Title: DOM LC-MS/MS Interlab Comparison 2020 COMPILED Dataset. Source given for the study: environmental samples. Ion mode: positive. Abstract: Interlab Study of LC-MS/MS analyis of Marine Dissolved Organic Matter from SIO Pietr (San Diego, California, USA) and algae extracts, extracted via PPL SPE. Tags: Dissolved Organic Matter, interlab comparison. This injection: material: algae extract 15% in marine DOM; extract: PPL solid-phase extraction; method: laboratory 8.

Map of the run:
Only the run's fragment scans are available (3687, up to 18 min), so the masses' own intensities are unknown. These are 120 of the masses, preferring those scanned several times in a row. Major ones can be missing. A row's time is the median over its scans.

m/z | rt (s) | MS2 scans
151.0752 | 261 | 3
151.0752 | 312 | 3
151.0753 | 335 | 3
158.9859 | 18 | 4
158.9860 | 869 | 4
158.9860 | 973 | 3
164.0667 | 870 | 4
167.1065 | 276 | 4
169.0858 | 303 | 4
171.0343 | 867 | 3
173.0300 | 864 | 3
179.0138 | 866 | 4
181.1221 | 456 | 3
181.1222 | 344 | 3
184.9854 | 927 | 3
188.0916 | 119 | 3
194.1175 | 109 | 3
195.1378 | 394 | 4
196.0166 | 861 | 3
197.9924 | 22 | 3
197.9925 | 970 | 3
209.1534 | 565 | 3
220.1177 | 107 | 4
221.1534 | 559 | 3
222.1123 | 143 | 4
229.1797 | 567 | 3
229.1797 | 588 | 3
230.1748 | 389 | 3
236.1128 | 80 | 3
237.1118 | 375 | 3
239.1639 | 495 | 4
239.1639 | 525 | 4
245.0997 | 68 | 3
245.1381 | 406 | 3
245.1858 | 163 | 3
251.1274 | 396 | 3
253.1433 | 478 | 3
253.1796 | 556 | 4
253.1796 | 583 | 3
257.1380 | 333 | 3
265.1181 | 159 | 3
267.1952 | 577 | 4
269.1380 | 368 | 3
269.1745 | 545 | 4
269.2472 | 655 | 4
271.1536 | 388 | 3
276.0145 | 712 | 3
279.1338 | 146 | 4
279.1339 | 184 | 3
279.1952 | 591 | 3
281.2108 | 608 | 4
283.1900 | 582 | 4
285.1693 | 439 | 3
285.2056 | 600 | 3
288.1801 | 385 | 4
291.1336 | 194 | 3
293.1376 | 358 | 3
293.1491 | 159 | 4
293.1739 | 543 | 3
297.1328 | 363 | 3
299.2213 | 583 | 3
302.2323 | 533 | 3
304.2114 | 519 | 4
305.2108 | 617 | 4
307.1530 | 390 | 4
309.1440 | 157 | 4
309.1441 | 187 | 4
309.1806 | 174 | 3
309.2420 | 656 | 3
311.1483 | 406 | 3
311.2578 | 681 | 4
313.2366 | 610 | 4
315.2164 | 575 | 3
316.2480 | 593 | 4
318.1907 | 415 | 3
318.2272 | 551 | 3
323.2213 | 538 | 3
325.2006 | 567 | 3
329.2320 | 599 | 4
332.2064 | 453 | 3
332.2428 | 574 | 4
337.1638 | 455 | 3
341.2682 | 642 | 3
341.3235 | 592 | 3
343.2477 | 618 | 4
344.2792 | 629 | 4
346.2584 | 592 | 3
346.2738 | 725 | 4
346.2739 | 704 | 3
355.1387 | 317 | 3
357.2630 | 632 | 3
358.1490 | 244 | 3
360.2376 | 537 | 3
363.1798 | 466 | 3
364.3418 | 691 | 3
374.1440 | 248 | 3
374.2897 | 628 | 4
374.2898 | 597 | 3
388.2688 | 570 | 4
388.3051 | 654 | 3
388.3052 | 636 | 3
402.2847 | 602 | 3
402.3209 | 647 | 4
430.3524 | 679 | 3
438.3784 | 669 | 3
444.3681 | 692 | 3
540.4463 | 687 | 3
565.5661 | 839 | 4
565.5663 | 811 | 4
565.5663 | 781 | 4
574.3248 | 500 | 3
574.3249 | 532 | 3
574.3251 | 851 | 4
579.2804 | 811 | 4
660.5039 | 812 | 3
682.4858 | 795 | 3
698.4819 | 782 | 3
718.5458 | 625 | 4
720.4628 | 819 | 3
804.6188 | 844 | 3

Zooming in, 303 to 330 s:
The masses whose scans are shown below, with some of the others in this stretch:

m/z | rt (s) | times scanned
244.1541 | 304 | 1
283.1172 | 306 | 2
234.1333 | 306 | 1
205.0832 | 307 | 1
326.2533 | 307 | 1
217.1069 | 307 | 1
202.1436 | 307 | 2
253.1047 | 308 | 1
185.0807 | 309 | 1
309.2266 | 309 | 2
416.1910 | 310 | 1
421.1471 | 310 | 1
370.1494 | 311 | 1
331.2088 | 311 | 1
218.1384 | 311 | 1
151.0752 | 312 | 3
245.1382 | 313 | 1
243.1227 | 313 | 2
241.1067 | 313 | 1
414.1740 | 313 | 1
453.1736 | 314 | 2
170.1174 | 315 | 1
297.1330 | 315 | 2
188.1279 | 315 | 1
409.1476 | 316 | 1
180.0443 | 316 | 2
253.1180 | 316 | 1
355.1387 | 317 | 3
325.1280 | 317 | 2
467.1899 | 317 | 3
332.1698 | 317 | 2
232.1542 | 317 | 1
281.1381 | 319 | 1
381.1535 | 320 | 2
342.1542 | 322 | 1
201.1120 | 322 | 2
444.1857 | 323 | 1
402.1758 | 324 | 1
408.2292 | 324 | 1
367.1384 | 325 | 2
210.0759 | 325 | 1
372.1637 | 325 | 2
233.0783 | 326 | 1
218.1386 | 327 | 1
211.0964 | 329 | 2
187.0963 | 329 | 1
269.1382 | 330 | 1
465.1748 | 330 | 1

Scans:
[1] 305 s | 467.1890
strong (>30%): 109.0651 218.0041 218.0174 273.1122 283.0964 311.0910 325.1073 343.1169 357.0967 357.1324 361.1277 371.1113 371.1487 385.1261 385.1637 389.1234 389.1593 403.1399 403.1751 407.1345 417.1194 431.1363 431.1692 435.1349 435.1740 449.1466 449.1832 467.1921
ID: The ion is C23H31O10+.

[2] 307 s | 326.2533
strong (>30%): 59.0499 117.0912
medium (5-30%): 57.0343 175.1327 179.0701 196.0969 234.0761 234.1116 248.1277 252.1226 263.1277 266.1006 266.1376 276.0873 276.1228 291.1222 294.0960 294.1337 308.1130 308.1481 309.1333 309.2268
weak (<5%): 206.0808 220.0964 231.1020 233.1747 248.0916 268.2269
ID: [M+NH4]+ of C15H32O6; probably PPG (5), CC(O)COC(C)COC(C)COC(C)COC(C)CO or a near isomer. Class: Organooxygen compounds.
Ranked candidates for C15H32O6 [M+NH4]+:
  PPG (5), CC(O)COC(C)COC(C)COC(C)COC(C)CO: 0.40
  OCCCOCCCOCCCOCCCOCCCO: 0.07
  CC(O)COC(C)COCC(C)OCC(C)OCC(C)O: 0.05
  CC(O)COCC(C)OC(C)COCC(C)OC(C)CO: 0.04
  something else: 0.44
Fragment ions:
  m/z 57.0343 C3H5O+
  m/z 59.0499 C3H7O+
  m/z 117.0912 C6H13O2+
  m/z 175.1327 C9H19O3+
  m/z 233.1747 C12H25O4+
  m/z 309.2268 C15H33O6+ loss of NH3

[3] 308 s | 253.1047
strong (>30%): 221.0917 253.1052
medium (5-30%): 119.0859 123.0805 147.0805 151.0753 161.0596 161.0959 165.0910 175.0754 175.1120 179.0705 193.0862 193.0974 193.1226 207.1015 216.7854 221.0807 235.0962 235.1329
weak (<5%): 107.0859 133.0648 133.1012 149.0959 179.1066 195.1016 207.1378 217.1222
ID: Best ion formula, uncertain: C11H18NaO5+. A better scan would help confirm this.

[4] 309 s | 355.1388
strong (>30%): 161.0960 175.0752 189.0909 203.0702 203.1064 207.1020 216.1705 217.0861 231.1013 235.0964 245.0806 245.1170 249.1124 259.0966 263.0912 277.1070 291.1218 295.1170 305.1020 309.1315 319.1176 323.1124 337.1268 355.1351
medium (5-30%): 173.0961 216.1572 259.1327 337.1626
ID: Losses from the precursor: CH4O to 323.1124, 2 H2O to 319.1176, C6H12O6 to 175.0752. Low-mass fragments fit 161.0960 C11H13O+.

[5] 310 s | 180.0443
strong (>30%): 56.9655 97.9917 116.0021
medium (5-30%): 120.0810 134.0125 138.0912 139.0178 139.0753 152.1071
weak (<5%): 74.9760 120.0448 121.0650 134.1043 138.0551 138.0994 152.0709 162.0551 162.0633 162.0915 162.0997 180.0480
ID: Probably not a sample metabolite as such: calcium adduct ion, CaC6H10N3O+.

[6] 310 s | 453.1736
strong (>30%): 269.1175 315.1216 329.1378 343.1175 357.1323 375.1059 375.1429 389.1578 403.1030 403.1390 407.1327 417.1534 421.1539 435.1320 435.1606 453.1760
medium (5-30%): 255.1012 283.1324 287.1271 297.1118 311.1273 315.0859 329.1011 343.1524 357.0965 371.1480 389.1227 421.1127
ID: Best ion formula, uncertain: C22H29O10+. This ion alone may not settle the call.

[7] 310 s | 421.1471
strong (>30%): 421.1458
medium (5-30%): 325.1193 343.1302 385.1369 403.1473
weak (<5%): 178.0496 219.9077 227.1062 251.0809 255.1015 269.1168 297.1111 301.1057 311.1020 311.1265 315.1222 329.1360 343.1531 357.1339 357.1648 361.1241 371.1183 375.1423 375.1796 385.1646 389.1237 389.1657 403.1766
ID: The ion is C19H26NaO9+. This ion alone may not settle the call.

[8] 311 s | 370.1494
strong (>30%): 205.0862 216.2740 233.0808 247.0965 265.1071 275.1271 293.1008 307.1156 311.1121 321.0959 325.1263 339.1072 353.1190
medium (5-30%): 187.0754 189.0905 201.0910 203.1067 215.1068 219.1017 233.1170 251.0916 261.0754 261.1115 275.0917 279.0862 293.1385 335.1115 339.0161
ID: Ion C17H24NO8+, likely [M+NH4]+ of C17H20O8; structure open.
Fragment ions:
  m/z 187.0754 C12H11O2+ loss of C5H13NO6
  m/z 189.0905 C12H13O2+ loss of C5H11NO6
  m/z 201.0910 C13H13O2+ loss of C4H11NO6
  m/z 203.1067 C13H15O2+ loss of C4H9NO6
  m/z 205.0862 C12H13O3+ loss of C5H11NO5
  m/z 215.1068 C14H15O2+ loss of C3H9NO6
  m/z 219.1017 C13H15O3+ loss of C4H9NO5
  m/z 233.0808 C13H13O4+ loss of C4H11NO4
  m/z 233.1170 C14H17O3+ loss of C3H7NO5
  m/z 247.0965 C14H15O4+ loss of C3H9NO4
  m/z 251.0916 C13H15O5+ loss of C4H9NO3
  m/z 261.0754 C14H13O5+
  m/z 265.1071 C14H17O5+ loss of C3H7NO3
  m/z 275.0917 C15H15O5+
  m/z 279.0862 C14H15O6+ loss of C3H9NO2
  m/z 293.1385 C16H21O5+ loss of CH3NO3
  m/z 311.1121 C15H19O7+ loss of C2H5NO
  m/z 339.1072 C16H19O8+ loss of CH5N

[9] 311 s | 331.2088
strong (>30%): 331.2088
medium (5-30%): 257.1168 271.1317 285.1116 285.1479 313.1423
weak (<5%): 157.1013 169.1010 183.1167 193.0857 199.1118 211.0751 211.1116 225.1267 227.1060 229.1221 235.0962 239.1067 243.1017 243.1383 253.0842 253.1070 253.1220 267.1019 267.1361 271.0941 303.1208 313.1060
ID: Comes out with scan 2, and together they fit one molecule, C15H32O6, as [M+NH4]+ there and [M+Na]+ here. The ion is then C15H32NaO6+.

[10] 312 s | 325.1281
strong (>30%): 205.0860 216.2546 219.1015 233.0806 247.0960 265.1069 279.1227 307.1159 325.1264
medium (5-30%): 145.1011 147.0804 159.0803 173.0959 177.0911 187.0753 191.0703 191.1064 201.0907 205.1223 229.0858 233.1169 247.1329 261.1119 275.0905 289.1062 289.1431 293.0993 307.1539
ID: Losses from the precursor: CH2O2 to 279.1227, C2H4O2 to 265.1069, CH2O2 + H2O to 261.1119. Low-mass fragments fit 173.0959 C12H13O+, 159.0803 C11H11O+, 147.0804 C10H11O+, 145.1011 C11H13+.

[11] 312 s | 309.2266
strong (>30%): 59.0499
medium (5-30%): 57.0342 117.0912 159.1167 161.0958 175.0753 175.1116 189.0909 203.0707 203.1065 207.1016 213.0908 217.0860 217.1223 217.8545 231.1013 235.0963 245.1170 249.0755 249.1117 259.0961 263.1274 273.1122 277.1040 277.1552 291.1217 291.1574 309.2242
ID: Appears at about the same time as scan 2, and together they fit one molecule, C15H32O6, as [M+NH4]+ there and [M+H]+ here. So this ion is probably C15H33O6+.

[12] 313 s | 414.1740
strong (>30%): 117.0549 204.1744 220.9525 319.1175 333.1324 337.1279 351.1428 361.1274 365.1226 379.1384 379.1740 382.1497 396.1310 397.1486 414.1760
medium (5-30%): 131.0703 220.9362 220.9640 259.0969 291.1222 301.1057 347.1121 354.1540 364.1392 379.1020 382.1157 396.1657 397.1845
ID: Best ion formula, uncertain: C19H28NO9+. A better scan would help confirm this.
Fragment ions:
  m/z 117.0549 C5H9O3+
  m/z 131.0703 C6H11O3+
  m/z 204.1744 C14H22N+
  m/z 291.1222 C16H19O5+ loss of C3H9NO4
  m/z 319.1175 C17H19O6+
  m/z 337.1279 C17H21O7+ loss of C2H7NO2
  m/z 347.1121 C18H19O7+
  m/z 364.1392 C18H22NO7+
  m/z 379.1384 C19H23O8+ loss of H2O + NH3
  m/z 382.1497 C18H24NO8+ loss of CH4O
  m/z 396.1657 C19H26NO8+ loss of H2O
  m/z 414.1760 precursor

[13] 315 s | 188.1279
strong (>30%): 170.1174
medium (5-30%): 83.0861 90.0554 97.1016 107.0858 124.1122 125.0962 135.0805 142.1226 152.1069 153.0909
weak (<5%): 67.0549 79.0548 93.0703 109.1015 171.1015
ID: [M+H]+ of C9H17NO3; best candidate, uncertain: 9-amino-9-oxononanoic acid, NC(=O)CCCCCCCC(=O)O.
Ranked candidates for C9H17NO3 [M+H]+:
  9-amino-9-oxononanoic acid, NC(=O)CCCCCCCC(=O)O: 0.53
  8-amino-7-oxononanoic acid, CC(N)C(=O)CCCCCC(=O)O: 0.07
  8-amino-2-methyl-8-oxooctanoic acid, CC(CCCCCC(N)=O)C(=O)O: 0.05
  something else: 0.35
Fragment ions:
  m/z 83.0861 C6H11+ loss of C3H7NO3
  m/z 90.0554 C3H8NO2+ loss of C6H10O
  m/z 97.1016 C7H13+ loss of C2H5NO3
  m/z 107.0858 C8H11+
  m/z 124.1122 C8H14N+ loss of CH2O2 + H2O
  m/z 125.0962 C8H13O+ loss of CH5NO2
  m/z 135.0805 C9H11O+ loss of 2 H2O + NH3
  m/z 142.1226 C8H16NO+ loss of CH2O2
  m/z 152.1069 C9H14NO+ loss of 2 H2O
  m/z 153.0909 C9H13O2+ loss of H2O + NH3
  m/z 170.1174 C9H16NO2+ loss of H2O

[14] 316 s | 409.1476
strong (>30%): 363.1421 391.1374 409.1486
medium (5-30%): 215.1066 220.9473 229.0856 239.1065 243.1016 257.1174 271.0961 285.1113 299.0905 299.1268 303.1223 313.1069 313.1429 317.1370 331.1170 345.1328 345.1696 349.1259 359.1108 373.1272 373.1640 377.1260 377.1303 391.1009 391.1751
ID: The ion is C20H25O9+. A better scan would help confirm this.

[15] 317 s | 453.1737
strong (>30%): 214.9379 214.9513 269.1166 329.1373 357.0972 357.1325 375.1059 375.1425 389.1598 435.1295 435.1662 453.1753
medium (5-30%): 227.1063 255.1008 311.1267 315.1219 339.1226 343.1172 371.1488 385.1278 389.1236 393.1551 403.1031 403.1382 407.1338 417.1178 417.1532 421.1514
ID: Best ion formula, uncertain: C22H29O10+. A better scan would help confirm this.

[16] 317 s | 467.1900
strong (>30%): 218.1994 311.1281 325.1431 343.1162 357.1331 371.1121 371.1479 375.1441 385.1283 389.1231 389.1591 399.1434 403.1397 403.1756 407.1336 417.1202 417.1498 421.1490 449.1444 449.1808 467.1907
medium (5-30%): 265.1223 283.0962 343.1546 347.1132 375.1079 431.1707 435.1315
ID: Reads as metal adduct ion.

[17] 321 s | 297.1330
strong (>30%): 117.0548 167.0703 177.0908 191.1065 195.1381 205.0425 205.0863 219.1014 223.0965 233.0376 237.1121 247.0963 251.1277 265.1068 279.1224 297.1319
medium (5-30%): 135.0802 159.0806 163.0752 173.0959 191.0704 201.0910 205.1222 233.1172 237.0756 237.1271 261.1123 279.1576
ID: Losses from the precursor: H2O to 279.1224, CH4O to 265.1068, CH2O2 to 251.1277, C2H4O2 to 237.1121. Low-mass fragments fit 173.0959 C12H13O+, 135.0802 C9H11O+, 117.0548 C5H9O3+.

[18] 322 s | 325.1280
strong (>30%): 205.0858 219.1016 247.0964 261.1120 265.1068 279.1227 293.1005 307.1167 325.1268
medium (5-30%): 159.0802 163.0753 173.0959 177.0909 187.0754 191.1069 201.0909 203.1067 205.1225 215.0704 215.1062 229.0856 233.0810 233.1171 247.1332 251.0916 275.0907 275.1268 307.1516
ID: The ion is C16H21O7+.
Fragment ions:
  m/z 159.0802 C11H11O+ loss of C5H10O6
  m/z 163.0753 C10H11O2+ loss of C6H10O5
  m/z 173.0959 C12H13O+ loss of C4H8O6
  m/z 177.0909 C11H13O2+ loss of C5H8O5
  m/z 187.0754 C12H11O2+ loss of C4H10O5
  m/z 191.1069 C12H15O2+ loss of C4H6O5
  m/z 201.0909 C13H13O2+ loss of C3H8O5
  m/z 203.1067 C13H15O2+ loss of C3H6O5
  m/z 205.0858 C12H13O3+ loss of C4H8O4
  m/z 205.1225 C13H17O2+ loss of C3H4O5
  m/z 215.0704 C13H11O3+
  m/z 215.1062 C14H15O2+ loss of C2H6O5
  m/z 219.1016 C13H15O3+ loss of C3H6O4
  m/z 229.0856 C14H13O3+
  m/z 233.0810 C13H13O4+ loss of C3H8O3
  m/z 233.1171 C14H17O3+ loss of C2H4O4
  m/z 247.0964 C14H15O4+ loss of C2H6O3
  m/z 247.1332 C15H19O3+ loss of CH2O4
  m/z 251.0916 C13H15O5+ loss of C3H6O2
  m/z 261.1120 C15H17O4+ loss of CH2O2 + H2O
  m/z 265.1068 C14H17O5+ loss of C2H4O2
  m/z 279.1227 C15H19O5+ loss of CH2O2
  m/z 325.1268 precursor

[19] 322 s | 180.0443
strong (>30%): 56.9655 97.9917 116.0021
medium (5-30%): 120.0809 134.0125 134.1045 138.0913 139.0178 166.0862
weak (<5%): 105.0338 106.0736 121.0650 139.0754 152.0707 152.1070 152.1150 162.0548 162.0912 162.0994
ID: Probably not a sample metabolite as such: calcium adduct ion, CaC6H10N3O+.

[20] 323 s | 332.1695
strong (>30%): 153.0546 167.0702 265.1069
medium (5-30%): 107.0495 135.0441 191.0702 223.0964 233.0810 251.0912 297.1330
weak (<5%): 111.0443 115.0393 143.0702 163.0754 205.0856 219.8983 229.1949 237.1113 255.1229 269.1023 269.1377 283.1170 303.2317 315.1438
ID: Ion C15H26NO7+, likely [M+NH4]+ of C15H22O7; structure open.
Fragment ions:
  m/z 107.0495 C7H7O+
  m/z 111.0443 C6H7O2+
  m/z 135.0441 C8H7O2+
  m/z 153.0546 C8H9O3+ loss of C7H17NO4
  m/z 167.0702 C9H11O3+ loss of C6H15NO4
  m/z 205.0856 C12H13O3+
  m/z 223.0964 C12H15O4+
  m/z 233.0810 C13H13O4+
  m/z 251.0912 C13H15O5+
  m/z 265.1069 C14H17O5+
  m/z 297.1330 C15H21O6+ loss of H2O + NH3
  m/z 315.1438 C15H23O7+ loss of NH3

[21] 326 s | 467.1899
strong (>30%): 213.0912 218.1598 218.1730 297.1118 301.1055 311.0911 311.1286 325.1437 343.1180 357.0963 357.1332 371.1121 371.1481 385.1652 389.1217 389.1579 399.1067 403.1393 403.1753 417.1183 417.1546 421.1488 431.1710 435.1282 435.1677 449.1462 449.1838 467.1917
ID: The ion is C23H31O10+.

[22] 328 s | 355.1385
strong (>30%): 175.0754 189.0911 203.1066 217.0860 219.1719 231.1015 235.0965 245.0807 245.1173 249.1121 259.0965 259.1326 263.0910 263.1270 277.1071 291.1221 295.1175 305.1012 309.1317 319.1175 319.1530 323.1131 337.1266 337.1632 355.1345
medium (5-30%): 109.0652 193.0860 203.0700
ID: Losses from the precursor: CH4O to 323.1131, 2 H2O to 319.1175, C2H4O2 to 295.1175, CH2O2 + H2O to 291.1221. Low-mass fragments fit 109.0652 C7H9O+.

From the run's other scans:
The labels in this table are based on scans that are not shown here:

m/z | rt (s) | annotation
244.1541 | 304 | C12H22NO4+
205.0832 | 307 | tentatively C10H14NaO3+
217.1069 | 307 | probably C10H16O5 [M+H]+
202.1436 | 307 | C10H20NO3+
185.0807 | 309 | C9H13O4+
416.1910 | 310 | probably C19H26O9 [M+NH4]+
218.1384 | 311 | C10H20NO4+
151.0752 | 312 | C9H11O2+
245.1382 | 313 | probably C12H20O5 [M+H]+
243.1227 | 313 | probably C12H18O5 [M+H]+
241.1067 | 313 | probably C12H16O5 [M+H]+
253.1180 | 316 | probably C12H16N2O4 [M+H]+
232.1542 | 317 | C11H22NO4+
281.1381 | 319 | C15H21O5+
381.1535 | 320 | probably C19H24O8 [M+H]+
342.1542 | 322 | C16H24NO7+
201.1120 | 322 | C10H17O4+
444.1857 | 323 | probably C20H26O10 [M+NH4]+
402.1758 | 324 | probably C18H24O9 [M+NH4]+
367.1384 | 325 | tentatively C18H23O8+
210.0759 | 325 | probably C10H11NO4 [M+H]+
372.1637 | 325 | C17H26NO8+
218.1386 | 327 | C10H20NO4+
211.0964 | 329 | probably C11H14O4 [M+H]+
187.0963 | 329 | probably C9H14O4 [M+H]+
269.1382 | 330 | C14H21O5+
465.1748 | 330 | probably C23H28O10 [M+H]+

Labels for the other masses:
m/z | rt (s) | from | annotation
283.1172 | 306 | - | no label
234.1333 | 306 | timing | probably [M+NH4]+ of the molecule that gives 217.1069 (C10H16O5)
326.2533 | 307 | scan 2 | likely PPG (5) or an isomer, C15H32O6 [M+NH4]+, usually a lab contaminant
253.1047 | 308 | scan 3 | tentatively C11H18NaO5+
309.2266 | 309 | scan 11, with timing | probably [M+H]+ of the molecule that gives 326.2533 (likely PPG (5) or an isomer), usually a lab contaminant
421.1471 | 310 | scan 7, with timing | probably [M+Na]+ of the molecule that gives 416.1910 (C19H26O9)
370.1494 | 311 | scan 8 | probably C17H20O8 [M+NH4]+
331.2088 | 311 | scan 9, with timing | probably [M+Na]+ of the molecule that gives 326.2533 (likely PPG (5) or an isomer), usually a lab contaminant
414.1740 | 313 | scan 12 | tentatively C19H28NO9+
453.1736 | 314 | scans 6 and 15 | tentatively C22H29O10+
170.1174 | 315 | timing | probably [M+H-H2O]+ of the molecule that gives 188.1279 (tentatively 9-amino-9-oxononanoic acid)
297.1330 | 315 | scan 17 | no label
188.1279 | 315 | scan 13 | tentatively 9-amino-9-oxononanoic acid, C9H17NO3 [M+H]+
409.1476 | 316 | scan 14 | probably C20H25O9+
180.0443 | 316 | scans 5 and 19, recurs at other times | probably a calcium adduct ion (perhaps background, or a peak's tail)
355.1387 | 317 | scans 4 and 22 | no label
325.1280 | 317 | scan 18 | C16H21O7+
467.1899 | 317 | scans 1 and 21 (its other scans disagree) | probably C23H31O10+
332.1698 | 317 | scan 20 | probably C15H22O7 [M+NH4]+
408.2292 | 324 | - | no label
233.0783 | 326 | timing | probably [M+Na]+ of the molecule that gives 211.0964 (C11H14O4)

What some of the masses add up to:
- At 307 s, 3 masses probably come from one molecule, likely PPG (5) or an isomer (C15H32O6), usually a lab contaminant: 326.2533 [M+NH4]+, 309.2266 [M+H]+ and 331.2088 [M+Na]+.
- At 307 s, 2 masses probably come from one molecule, C10H16O5: 217.1069 [M+H]+ and 234.1333 [M+NH4]+.
- At 310 s, 2 masses probably come from one molecule, C19H26O9: 416.1910 [M+NH4]+ and 421.1471 [M+Na]+.
- At 315 s, 2 masses probably come from one molecule, tentatively 9-amino-9-oxononanoic acid (C9H17NO3): 188.1279 [M+H]+ and 170.1174 [M+H-H2O]+.
- At 329 s, 2 masses probably come from one molecule, C11H14O4: 211.0964 [M+H]+ and 233.0783 [M+Na]+.